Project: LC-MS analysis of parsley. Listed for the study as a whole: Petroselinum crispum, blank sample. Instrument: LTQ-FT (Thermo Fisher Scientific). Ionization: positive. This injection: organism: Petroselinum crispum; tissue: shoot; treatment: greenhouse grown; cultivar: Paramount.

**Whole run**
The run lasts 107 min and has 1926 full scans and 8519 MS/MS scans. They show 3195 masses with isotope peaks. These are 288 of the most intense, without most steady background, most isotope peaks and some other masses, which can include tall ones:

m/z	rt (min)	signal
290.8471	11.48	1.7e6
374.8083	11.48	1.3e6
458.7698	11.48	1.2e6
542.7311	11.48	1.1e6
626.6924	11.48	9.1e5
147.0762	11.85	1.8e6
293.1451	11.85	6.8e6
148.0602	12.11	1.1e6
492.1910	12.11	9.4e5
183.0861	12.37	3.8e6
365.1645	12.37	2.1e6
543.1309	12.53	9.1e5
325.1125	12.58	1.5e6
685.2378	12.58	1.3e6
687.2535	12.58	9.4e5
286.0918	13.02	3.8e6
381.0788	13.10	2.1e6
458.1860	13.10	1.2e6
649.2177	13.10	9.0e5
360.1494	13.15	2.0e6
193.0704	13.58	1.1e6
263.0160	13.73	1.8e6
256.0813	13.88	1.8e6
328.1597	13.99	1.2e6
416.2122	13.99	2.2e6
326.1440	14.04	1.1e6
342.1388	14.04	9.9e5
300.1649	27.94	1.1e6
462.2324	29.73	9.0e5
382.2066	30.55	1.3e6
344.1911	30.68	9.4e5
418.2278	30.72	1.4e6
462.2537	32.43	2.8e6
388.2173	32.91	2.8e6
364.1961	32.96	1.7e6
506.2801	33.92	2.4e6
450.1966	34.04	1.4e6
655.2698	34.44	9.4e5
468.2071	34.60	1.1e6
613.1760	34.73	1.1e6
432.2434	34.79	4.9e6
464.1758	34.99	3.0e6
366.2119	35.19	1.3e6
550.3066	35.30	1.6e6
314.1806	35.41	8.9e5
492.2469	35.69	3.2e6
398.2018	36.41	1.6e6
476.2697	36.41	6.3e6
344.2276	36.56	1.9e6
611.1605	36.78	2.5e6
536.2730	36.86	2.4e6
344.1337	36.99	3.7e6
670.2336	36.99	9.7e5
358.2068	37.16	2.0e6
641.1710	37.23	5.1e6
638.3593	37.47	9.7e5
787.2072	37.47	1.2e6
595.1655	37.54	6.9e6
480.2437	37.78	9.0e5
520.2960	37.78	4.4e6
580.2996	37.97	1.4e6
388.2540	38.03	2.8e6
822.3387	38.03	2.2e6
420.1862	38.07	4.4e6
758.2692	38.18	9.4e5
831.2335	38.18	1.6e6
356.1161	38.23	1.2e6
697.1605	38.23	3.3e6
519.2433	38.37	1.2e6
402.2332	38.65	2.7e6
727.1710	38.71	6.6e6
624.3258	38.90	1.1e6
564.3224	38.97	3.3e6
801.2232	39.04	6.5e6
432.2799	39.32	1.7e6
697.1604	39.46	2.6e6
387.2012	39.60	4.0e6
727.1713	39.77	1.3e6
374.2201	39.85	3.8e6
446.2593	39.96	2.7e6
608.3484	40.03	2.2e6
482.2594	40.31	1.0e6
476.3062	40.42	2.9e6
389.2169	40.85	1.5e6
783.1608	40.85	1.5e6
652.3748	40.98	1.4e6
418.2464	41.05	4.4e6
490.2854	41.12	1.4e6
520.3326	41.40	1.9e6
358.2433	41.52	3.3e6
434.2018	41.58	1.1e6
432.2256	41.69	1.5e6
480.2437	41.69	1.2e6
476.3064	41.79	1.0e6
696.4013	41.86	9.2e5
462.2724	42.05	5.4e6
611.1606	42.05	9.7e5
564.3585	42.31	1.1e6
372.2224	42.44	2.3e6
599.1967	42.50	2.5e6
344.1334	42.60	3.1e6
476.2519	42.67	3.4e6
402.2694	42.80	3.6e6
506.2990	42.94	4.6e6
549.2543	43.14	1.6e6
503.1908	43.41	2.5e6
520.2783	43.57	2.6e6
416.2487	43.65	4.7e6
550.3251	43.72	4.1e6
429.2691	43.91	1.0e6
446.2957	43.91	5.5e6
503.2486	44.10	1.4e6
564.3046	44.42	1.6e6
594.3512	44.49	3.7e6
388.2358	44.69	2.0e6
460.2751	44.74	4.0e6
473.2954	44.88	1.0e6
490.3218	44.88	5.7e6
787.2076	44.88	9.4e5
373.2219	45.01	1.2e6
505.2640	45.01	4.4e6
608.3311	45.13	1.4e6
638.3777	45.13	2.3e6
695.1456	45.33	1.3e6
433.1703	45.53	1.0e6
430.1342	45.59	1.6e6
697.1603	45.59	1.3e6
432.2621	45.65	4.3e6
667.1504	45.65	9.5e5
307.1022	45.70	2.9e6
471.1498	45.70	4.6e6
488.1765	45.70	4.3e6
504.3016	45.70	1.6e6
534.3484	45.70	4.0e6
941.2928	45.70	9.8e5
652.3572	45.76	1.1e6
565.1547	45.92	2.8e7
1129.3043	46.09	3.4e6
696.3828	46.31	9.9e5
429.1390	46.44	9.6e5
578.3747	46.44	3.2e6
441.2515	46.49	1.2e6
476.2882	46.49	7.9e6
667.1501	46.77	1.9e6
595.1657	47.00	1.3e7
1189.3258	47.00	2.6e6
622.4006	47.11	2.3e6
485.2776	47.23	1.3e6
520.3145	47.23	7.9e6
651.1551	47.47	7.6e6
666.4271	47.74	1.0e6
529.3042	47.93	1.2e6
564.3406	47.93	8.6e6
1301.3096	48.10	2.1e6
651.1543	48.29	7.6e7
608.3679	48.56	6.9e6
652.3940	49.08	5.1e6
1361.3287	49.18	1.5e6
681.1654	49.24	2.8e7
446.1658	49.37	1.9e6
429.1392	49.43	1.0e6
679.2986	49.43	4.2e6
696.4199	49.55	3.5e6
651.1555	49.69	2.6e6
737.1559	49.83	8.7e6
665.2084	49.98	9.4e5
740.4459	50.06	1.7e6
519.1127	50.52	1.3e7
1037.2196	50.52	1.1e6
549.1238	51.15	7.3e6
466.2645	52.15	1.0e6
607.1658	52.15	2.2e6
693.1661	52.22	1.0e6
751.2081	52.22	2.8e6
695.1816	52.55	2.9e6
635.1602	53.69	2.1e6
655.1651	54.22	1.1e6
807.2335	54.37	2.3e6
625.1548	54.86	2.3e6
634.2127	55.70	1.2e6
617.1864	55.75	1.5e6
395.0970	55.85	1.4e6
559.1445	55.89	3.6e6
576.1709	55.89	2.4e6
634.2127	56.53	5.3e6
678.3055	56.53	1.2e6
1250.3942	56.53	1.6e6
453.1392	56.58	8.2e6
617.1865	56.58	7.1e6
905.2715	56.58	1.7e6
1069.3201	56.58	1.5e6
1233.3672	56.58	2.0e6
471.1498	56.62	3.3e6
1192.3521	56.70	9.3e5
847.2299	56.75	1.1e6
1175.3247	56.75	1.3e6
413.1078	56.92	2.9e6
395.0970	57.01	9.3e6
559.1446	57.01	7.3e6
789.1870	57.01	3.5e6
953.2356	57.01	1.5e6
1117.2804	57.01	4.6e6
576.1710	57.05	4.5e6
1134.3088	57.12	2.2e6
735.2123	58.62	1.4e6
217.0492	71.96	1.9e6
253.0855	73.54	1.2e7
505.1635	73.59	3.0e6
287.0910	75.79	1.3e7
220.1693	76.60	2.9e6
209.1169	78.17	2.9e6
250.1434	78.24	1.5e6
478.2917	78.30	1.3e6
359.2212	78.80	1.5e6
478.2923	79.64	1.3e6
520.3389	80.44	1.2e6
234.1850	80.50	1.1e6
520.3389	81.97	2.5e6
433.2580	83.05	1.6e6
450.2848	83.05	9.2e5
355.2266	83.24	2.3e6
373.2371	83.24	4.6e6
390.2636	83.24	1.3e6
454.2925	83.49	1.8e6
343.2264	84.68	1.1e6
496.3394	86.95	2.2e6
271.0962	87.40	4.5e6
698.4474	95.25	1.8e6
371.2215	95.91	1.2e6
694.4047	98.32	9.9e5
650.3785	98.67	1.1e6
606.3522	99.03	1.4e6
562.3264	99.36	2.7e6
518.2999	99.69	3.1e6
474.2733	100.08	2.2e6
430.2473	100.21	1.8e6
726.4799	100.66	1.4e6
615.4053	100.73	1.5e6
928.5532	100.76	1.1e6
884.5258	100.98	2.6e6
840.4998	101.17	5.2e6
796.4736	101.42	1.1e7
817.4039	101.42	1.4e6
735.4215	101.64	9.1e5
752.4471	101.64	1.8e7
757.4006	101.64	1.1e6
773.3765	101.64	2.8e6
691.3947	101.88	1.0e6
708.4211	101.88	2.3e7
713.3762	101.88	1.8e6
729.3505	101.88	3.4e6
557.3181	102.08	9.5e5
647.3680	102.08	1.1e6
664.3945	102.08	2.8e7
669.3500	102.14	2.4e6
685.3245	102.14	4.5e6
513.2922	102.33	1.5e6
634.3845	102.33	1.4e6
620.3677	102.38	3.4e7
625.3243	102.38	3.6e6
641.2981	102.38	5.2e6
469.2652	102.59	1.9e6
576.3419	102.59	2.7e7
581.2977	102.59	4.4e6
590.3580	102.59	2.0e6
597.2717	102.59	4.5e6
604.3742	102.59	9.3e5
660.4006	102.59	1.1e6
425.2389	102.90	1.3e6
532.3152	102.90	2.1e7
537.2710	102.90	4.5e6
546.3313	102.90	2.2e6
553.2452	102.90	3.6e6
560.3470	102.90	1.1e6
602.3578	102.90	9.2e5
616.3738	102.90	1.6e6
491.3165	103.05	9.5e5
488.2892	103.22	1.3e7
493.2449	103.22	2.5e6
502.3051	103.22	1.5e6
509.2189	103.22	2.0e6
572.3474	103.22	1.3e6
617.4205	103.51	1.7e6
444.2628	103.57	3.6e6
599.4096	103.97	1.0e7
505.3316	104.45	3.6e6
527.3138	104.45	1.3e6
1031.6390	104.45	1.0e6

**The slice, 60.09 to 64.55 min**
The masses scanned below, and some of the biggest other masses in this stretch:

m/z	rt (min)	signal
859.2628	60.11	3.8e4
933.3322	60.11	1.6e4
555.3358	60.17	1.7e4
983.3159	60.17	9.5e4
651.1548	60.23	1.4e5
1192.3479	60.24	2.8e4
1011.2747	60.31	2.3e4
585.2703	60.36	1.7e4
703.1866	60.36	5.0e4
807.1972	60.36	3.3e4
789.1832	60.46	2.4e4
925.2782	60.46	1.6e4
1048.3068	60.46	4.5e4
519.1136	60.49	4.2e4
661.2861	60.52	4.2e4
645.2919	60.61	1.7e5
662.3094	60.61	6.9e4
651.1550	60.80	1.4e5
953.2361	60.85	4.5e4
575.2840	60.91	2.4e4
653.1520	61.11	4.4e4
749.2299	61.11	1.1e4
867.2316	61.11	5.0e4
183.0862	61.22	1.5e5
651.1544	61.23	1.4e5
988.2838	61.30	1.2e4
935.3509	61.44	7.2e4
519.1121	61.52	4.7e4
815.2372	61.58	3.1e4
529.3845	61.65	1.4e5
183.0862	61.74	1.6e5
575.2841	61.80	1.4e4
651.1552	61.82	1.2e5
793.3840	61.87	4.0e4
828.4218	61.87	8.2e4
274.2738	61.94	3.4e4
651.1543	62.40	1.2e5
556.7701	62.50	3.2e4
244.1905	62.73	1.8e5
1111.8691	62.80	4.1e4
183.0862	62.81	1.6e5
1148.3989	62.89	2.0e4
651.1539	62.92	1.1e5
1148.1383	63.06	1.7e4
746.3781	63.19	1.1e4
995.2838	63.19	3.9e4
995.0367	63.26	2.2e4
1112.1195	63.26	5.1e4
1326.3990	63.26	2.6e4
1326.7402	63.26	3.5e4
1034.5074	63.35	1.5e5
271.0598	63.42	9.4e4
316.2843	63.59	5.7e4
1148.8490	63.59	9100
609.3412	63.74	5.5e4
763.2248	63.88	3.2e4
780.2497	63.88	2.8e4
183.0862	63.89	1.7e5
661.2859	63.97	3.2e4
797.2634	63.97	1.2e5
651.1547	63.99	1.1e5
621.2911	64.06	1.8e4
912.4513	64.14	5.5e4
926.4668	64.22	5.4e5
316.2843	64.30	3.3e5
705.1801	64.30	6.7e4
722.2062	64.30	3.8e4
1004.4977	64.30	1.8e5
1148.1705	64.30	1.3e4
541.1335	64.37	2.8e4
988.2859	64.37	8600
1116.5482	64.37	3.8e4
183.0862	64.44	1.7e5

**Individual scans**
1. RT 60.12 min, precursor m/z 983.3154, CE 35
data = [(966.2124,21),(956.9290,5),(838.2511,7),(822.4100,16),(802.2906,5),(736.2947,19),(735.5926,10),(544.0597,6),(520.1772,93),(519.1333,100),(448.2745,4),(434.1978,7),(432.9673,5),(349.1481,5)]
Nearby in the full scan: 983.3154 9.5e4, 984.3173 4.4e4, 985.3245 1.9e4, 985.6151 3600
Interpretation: Best ion formula, uncertain: C46H56NaO22+. Some main peaks are unassigned, so the spectrum may be mixed.

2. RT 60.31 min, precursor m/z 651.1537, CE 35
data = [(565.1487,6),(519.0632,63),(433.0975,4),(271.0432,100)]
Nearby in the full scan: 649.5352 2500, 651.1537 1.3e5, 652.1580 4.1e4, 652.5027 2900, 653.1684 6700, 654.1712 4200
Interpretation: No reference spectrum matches. Ranked ion formulas (unconfirmed): C23H32N4O16P+, score 0.09.

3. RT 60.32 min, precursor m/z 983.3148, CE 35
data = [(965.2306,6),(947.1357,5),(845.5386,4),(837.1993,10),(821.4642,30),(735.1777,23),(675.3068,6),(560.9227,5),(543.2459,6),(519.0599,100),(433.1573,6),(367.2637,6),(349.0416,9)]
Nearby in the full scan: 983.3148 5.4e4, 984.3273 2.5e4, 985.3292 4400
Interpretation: Best ion formula, uncertain: C46H56NaO22+.
Assigned peaks: 543.2459 C26H39O12+ | 367.2637 C25H35O2+ | 349.0416 C12H13O12+

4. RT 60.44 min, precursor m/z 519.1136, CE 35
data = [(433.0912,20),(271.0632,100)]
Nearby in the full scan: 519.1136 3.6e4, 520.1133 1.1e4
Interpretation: Best ion formula, uncertain: C24H23O13+. This scan alone may not settle the call. Some main peaks are unassigned, so the spectrum may be mixed.

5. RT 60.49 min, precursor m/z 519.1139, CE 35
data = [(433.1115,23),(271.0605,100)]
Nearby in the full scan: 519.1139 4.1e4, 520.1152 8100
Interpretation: Likely O=C(O)CC(=O)OCC1OC(Oc2cc(O)c3c(=O)cc(-c4ccc(O)cc4)oc3c2)C(O)C(O)C1O or a close isomer (C24H22O13, [M+H]+).
Assigned peaks: 433.1115 C21H21O10+ | 271.0605 C15H11O5+
Chance of each structure: O=C(O)CC(=O)OCC1OC(Oc2cc(O)c3c(=O)cc(-c4ccc(O)cc4)oc3c2)C(O)C(O)C1O as [M+H]+: 28% | Malonylgenistin, O=C(O)CC(=O)OCC1OC(Oc2cc(O)c3c(=O)c(-c4ccc(O)cc4)coc3c2)C(O)C(O)C1O as [M+H]+: 18% | Pelargonidin 3-O-(6-O-malonyl-glucoside), O=C(O)CC(=O)OCC1OC(Oc2cc3c(O)cc(O)cc3[o+]c2-c2ccc(O)cc2)C(O)C(O)C1O as [M]+: 7% | other: 47%

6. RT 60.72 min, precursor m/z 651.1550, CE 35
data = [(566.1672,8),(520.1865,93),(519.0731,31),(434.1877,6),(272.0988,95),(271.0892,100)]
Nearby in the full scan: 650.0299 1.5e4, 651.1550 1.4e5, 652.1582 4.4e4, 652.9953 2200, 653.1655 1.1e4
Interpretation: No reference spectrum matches. Ranked ion formulas (unconfirmed): C37H26F3N2O4S+, score 0.33.

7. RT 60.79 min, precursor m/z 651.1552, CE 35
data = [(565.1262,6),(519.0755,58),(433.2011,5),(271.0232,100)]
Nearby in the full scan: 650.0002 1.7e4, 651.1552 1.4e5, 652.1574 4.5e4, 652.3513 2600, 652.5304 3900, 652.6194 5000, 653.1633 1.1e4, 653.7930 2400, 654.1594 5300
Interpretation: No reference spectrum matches. Ranked ion formulas (unconfirmed): C21H37N2O17P2+, score 0.24.

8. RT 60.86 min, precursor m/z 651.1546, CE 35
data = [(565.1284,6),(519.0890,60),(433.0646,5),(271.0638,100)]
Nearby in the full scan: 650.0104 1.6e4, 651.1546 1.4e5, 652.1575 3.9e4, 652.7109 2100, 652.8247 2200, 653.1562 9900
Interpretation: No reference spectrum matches. Ranked ion formulas (unconfirmed): C23H32N4O16P+, score 0.10.

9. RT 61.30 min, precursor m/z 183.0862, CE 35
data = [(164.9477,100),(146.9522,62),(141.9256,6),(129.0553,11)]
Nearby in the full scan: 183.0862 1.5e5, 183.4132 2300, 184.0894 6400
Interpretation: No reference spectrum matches. No formula scored well. Precursor loses 3 H2O to 129.0553.

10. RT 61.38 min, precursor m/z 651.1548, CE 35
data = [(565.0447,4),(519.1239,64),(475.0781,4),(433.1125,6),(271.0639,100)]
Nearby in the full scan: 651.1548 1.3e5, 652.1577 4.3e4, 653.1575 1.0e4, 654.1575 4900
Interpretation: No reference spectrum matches. Ranked ion formulas (unconfirmed): C21H37N2O17P2+, score 0.09.

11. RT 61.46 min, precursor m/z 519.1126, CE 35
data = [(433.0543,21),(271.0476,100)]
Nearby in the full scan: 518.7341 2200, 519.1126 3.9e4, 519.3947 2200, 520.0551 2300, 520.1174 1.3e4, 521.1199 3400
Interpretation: Best ion formula, uncertain: C24H23O13+. This scan alone may not settle the call. Some main peaks are unassigned, so the spectrum may be mixed.

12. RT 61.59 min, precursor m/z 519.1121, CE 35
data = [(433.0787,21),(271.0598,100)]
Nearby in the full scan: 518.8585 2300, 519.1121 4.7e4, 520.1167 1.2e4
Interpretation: Best ion formula, uncertain: C24H23O13+.
Assigned peaks: 271.0598 C15H11O5+
Chance of each structure: Pelargonidin 3-O-(6-O-malonyl-glucoside), O=C(O)CC(=O)OCC1OC(Oc2cc3c(O)cc(O)cc3[o+]c2-c2ccc(O)cc2)C(O)C(O)C1O as [M]+: 9% | Malonylgenistin, O=C(O)CC(=O)OCC1OC(Oc2cc(O)c3c(=O)c(-c4ccc(O)cc4)coc3c2)C(O)C(O)C1O as [M+H]+: 7% | O=C(O)CC(=O)OCC1OC(Oc2cc(O)c3c(=O)cc(-c4ccc(O)cc4)oc3c2)C(O)C(O)C1O as [M+H]+: 7% | other: 77%

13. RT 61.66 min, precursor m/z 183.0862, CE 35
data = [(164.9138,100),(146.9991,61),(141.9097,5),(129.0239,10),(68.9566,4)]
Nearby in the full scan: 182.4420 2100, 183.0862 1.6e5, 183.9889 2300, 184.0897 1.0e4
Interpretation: Best ion formula, uncertain: C6H15O6+. Some main peaks are unassigned, so the spectrum may be mixed.

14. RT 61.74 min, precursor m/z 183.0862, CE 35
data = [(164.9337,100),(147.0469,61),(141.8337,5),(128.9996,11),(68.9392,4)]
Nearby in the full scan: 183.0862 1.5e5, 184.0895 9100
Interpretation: Best ion formula, uncertain: C6H15O6+. Some main peaks are unassigned, so the spectrum may be mixed.

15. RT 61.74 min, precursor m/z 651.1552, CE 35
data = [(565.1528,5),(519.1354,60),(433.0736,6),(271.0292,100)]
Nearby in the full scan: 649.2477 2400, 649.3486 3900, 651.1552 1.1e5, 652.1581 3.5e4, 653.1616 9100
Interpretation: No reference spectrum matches. Ranked ion formulas (unconfirmed): C27H32NaO17+, score 0.12.

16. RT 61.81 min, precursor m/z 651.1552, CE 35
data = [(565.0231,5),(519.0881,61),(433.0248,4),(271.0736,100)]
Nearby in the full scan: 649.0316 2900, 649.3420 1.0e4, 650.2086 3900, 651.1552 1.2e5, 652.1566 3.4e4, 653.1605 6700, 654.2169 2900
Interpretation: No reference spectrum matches. Ranked ion formulas (unconfirmed): C21H37N2O17P2+, score 0.28.

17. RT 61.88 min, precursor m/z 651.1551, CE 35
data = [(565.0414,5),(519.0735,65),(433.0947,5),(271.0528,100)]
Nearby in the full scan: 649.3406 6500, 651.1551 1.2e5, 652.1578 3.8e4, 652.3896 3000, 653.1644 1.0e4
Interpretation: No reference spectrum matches. Ranked ion formulas (unconfirmed): C27H32NaO17+, score 0.11.

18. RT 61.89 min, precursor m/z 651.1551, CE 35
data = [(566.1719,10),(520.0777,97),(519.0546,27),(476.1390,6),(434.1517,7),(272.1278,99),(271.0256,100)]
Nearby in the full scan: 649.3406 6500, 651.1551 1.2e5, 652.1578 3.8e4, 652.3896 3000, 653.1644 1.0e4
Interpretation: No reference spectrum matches. Ranked ion formulas (unconfirmed): C21H37N2O17P2+, score 0.13.

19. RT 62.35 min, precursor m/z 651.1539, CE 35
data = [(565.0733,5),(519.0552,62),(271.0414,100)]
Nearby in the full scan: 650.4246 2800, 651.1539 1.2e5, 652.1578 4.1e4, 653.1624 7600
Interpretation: Composition C29H31O17+; not identified further. This scan alone may not settle the call.

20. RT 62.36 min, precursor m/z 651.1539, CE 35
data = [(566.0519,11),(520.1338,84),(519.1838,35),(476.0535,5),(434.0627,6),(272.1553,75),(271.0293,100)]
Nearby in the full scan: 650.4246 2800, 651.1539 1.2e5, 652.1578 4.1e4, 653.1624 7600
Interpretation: Composition C29H31O17+; not identified further. This scan alone may not settle the call.
Assigned peaks: 566.0519 C23H18O17+• | 272.1553 C21H20+• | 271.0293 C7H11O11+

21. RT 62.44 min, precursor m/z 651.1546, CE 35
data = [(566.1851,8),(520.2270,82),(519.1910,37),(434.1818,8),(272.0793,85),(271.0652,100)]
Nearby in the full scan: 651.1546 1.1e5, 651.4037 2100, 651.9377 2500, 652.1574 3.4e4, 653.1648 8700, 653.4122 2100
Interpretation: Composition C29H31O17+; not identified further. This scan alone may not settle the call. Some main peaks are unassigned, so the spectrum may be mixed.

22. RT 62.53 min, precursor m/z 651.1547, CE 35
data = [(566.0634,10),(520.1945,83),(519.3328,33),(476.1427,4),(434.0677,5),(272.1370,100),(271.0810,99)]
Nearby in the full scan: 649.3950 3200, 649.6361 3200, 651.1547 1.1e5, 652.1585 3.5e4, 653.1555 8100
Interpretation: Composition C29H31O17+; not identified further. This scan alone may not settle the call. Some main peaks are unassigned, so the spectrum may be mixed.

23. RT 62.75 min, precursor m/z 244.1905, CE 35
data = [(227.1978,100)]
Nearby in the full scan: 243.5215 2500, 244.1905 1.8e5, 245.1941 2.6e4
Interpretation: Best ion formula, uncertain: C13H26NO3+. Some main peaks are unassigned, so the spectrum may be mixed.

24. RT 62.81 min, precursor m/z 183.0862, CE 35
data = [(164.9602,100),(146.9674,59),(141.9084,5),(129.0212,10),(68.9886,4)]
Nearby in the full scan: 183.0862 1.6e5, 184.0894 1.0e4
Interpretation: Best ion formula, uncertain: C6H15O6+. Some main peaks are unassigned, so the spectrum may be mixed.

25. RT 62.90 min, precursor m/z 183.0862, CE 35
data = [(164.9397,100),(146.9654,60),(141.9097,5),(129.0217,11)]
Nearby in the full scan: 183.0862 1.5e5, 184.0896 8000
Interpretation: Best ion formula, uncertain: C6H15O6+. Some main peaks are unassigned, so the spectrum may be mixed.

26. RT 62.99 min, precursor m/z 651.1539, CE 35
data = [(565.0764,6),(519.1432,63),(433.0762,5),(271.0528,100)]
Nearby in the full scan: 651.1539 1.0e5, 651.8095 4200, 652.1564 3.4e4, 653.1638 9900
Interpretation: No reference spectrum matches. Ranked ion formulas (unconfirmed): C37H26F3N2O4S+, score 0.25.

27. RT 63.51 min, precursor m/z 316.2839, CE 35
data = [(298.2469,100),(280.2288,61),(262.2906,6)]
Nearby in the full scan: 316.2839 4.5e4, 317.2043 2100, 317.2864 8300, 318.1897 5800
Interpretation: Best ion formula, uncertain: C18H38NO3+. Some main peaks are unassigned, so the spectrum may be mixed.

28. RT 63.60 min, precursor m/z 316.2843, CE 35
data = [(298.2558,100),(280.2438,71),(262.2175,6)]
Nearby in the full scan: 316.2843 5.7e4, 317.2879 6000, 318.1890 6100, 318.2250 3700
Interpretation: Best ion formula, uncertain: C18H38NO3+. Some main peaks are unassigned, so the spectrum may be mixed.

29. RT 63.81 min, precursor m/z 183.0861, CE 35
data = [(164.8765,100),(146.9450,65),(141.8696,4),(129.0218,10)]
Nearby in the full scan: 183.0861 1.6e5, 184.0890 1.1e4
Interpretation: Best ion formula, uncertain: C6H15O6+. Some main peaks are unassigned, so the spectrum may be mixed.

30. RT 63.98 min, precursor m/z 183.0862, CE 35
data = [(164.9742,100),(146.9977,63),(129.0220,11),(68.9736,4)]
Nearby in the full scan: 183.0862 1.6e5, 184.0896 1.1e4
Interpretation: Best ion formula, uncertain: C6H15O6+. Some main peaks are unassigned, so the spectrum may be mixed.

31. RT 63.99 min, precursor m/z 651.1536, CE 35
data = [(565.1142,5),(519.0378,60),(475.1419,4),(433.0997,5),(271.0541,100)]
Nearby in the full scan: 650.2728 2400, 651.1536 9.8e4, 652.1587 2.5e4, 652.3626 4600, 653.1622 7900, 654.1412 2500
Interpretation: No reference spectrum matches. Ranked ion formulas (unconfirmed): C22H36O20P+, score 0.72. The first would be C22H35O20P as [M+H]+. Under C22H36O20P+: fragments: 565.1142 C18H30O18P+, 519.0378 C15H20O18P+, 433.0997 C17H21O13+.

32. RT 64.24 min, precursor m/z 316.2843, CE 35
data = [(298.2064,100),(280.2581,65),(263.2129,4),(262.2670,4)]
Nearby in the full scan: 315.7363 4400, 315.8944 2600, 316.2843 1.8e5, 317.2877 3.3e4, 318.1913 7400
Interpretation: Best ion formula, uncertain: C18H38NO3+. Some main peaks are unassigned, so the spectrum may be mixed.

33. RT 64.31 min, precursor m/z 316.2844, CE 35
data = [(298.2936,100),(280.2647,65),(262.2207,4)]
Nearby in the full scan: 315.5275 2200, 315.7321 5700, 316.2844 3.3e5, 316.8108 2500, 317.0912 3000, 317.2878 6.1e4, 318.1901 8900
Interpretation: Best ion formula, uncertain: C18H38NO3+. Some main peaks are unassigned, so the spectrum may be mixed.

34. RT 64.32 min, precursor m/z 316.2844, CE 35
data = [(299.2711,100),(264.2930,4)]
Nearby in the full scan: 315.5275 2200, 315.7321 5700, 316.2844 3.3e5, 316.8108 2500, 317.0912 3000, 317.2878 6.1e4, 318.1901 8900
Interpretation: Best ion formula, uncertain: C18H38NO3+. Some main peaks are unassigned, so the spectrum may be mixed.

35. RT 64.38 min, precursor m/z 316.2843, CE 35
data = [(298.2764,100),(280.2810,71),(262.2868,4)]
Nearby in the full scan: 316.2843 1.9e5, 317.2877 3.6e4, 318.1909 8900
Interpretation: Best ion formula, uncertain: C18H38NO3+. This scan alone may not settle the call.

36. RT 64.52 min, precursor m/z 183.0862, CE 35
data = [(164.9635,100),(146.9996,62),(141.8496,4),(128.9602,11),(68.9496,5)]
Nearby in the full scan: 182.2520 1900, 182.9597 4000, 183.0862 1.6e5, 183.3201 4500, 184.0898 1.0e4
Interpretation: Best ion formula, uncertain: C6H15O6+. Some main peaks are unassigned, so the spectrum may be mixed.

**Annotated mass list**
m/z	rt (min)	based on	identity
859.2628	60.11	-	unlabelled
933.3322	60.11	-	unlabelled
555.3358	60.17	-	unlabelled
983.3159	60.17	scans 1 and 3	tentatively C46H56NaO22+ (the spectrum may be mixed)
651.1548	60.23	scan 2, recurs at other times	unlabelled (perhaps background, or a peak's tail)
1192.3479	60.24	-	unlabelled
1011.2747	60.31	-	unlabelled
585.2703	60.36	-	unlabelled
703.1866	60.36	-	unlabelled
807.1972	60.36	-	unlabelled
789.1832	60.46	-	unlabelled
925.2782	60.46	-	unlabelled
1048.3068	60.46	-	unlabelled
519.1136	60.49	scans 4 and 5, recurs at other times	likely O=C(O)CC(=O)OCC1OC(Oc2cc(O)c3c(=O)cc(-c4ccc(O)cc4)oc3c2)C(O)C(O)C1O or an isomer, C24H22O13 [M+H]+ (perhaps background, or a peak's tail)
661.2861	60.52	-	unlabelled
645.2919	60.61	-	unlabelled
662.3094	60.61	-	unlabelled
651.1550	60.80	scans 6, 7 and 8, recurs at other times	unlabelled (perhaps background, or a peak's tail)
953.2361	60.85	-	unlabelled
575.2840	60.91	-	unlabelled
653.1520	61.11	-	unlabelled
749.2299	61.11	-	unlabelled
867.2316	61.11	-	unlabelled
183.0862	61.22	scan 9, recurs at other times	unlabelled (perhaps background, or a peak's tail)
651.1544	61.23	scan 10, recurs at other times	unlabelled (perhaps background, or a peak's tail)
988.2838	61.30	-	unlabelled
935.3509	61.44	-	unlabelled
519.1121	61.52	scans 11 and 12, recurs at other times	tentatively C24H23O13+ (the spectrum may be mixed) (perhaps background, or a peak's tail)
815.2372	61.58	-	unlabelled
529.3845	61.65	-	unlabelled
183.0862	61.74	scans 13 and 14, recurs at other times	tentatively C6H15O6+ (the spectrum may be mixed) (perhaps background, or a peak's tail)
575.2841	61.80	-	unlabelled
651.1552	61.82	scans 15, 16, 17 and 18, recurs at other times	unlabelled (perhaps background, or a peak's tail)
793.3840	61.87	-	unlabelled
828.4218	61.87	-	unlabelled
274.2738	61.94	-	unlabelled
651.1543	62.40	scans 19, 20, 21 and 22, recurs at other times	probably C29H31O17+ (perhaps background, or a peak's tail)
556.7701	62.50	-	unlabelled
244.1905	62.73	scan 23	tentatively C13H26NO3+ (the spectrum may be mixed)
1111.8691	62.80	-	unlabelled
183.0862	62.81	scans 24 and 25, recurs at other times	tentatively C6H15O6+ (the spectrum may be mixed) (perhaps background, or a peak's tail)
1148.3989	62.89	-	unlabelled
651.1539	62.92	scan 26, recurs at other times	unlabelled (perhaps background, or a peak's tail)
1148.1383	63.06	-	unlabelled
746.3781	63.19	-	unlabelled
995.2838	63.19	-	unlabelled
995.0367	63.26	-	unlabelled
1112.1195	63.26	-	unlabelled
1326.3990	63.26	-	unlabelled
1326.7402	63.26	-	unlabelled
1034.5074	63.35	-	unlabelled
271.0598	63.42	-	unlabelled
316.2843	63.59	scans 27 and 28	tentatively C18H38NO3+ (the spectrum may be mixed)
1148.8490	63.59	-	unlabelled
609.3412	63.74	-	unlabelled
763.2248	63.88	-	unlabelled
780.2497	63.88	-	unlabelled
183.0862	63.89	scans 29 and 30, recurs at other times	tentatively C6H15O6+ (the spectrum may be mixed) (perhaps background, or a peak's tail)
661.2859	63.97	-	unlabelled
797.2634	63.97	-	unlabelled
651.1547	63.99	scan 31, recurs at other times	unlabelled (perhaps background, or a peak's tail)
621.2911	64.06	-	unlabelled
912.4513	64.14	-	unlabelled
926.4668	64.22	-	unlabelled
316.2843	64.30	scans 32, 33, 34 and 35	tentatively C18H38NO3+ (the spectrum may be mixed)
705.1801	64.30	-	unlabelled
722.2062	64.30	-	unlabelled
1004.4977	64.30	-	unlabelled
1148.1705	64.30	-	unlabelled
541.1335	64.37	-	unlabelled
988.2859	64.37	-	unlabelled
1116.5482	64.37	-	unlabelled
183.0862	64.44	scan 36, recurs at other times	tentatively C6H15O6+ (the spectrum may be mixed) (perhaps background, or a peak's tail)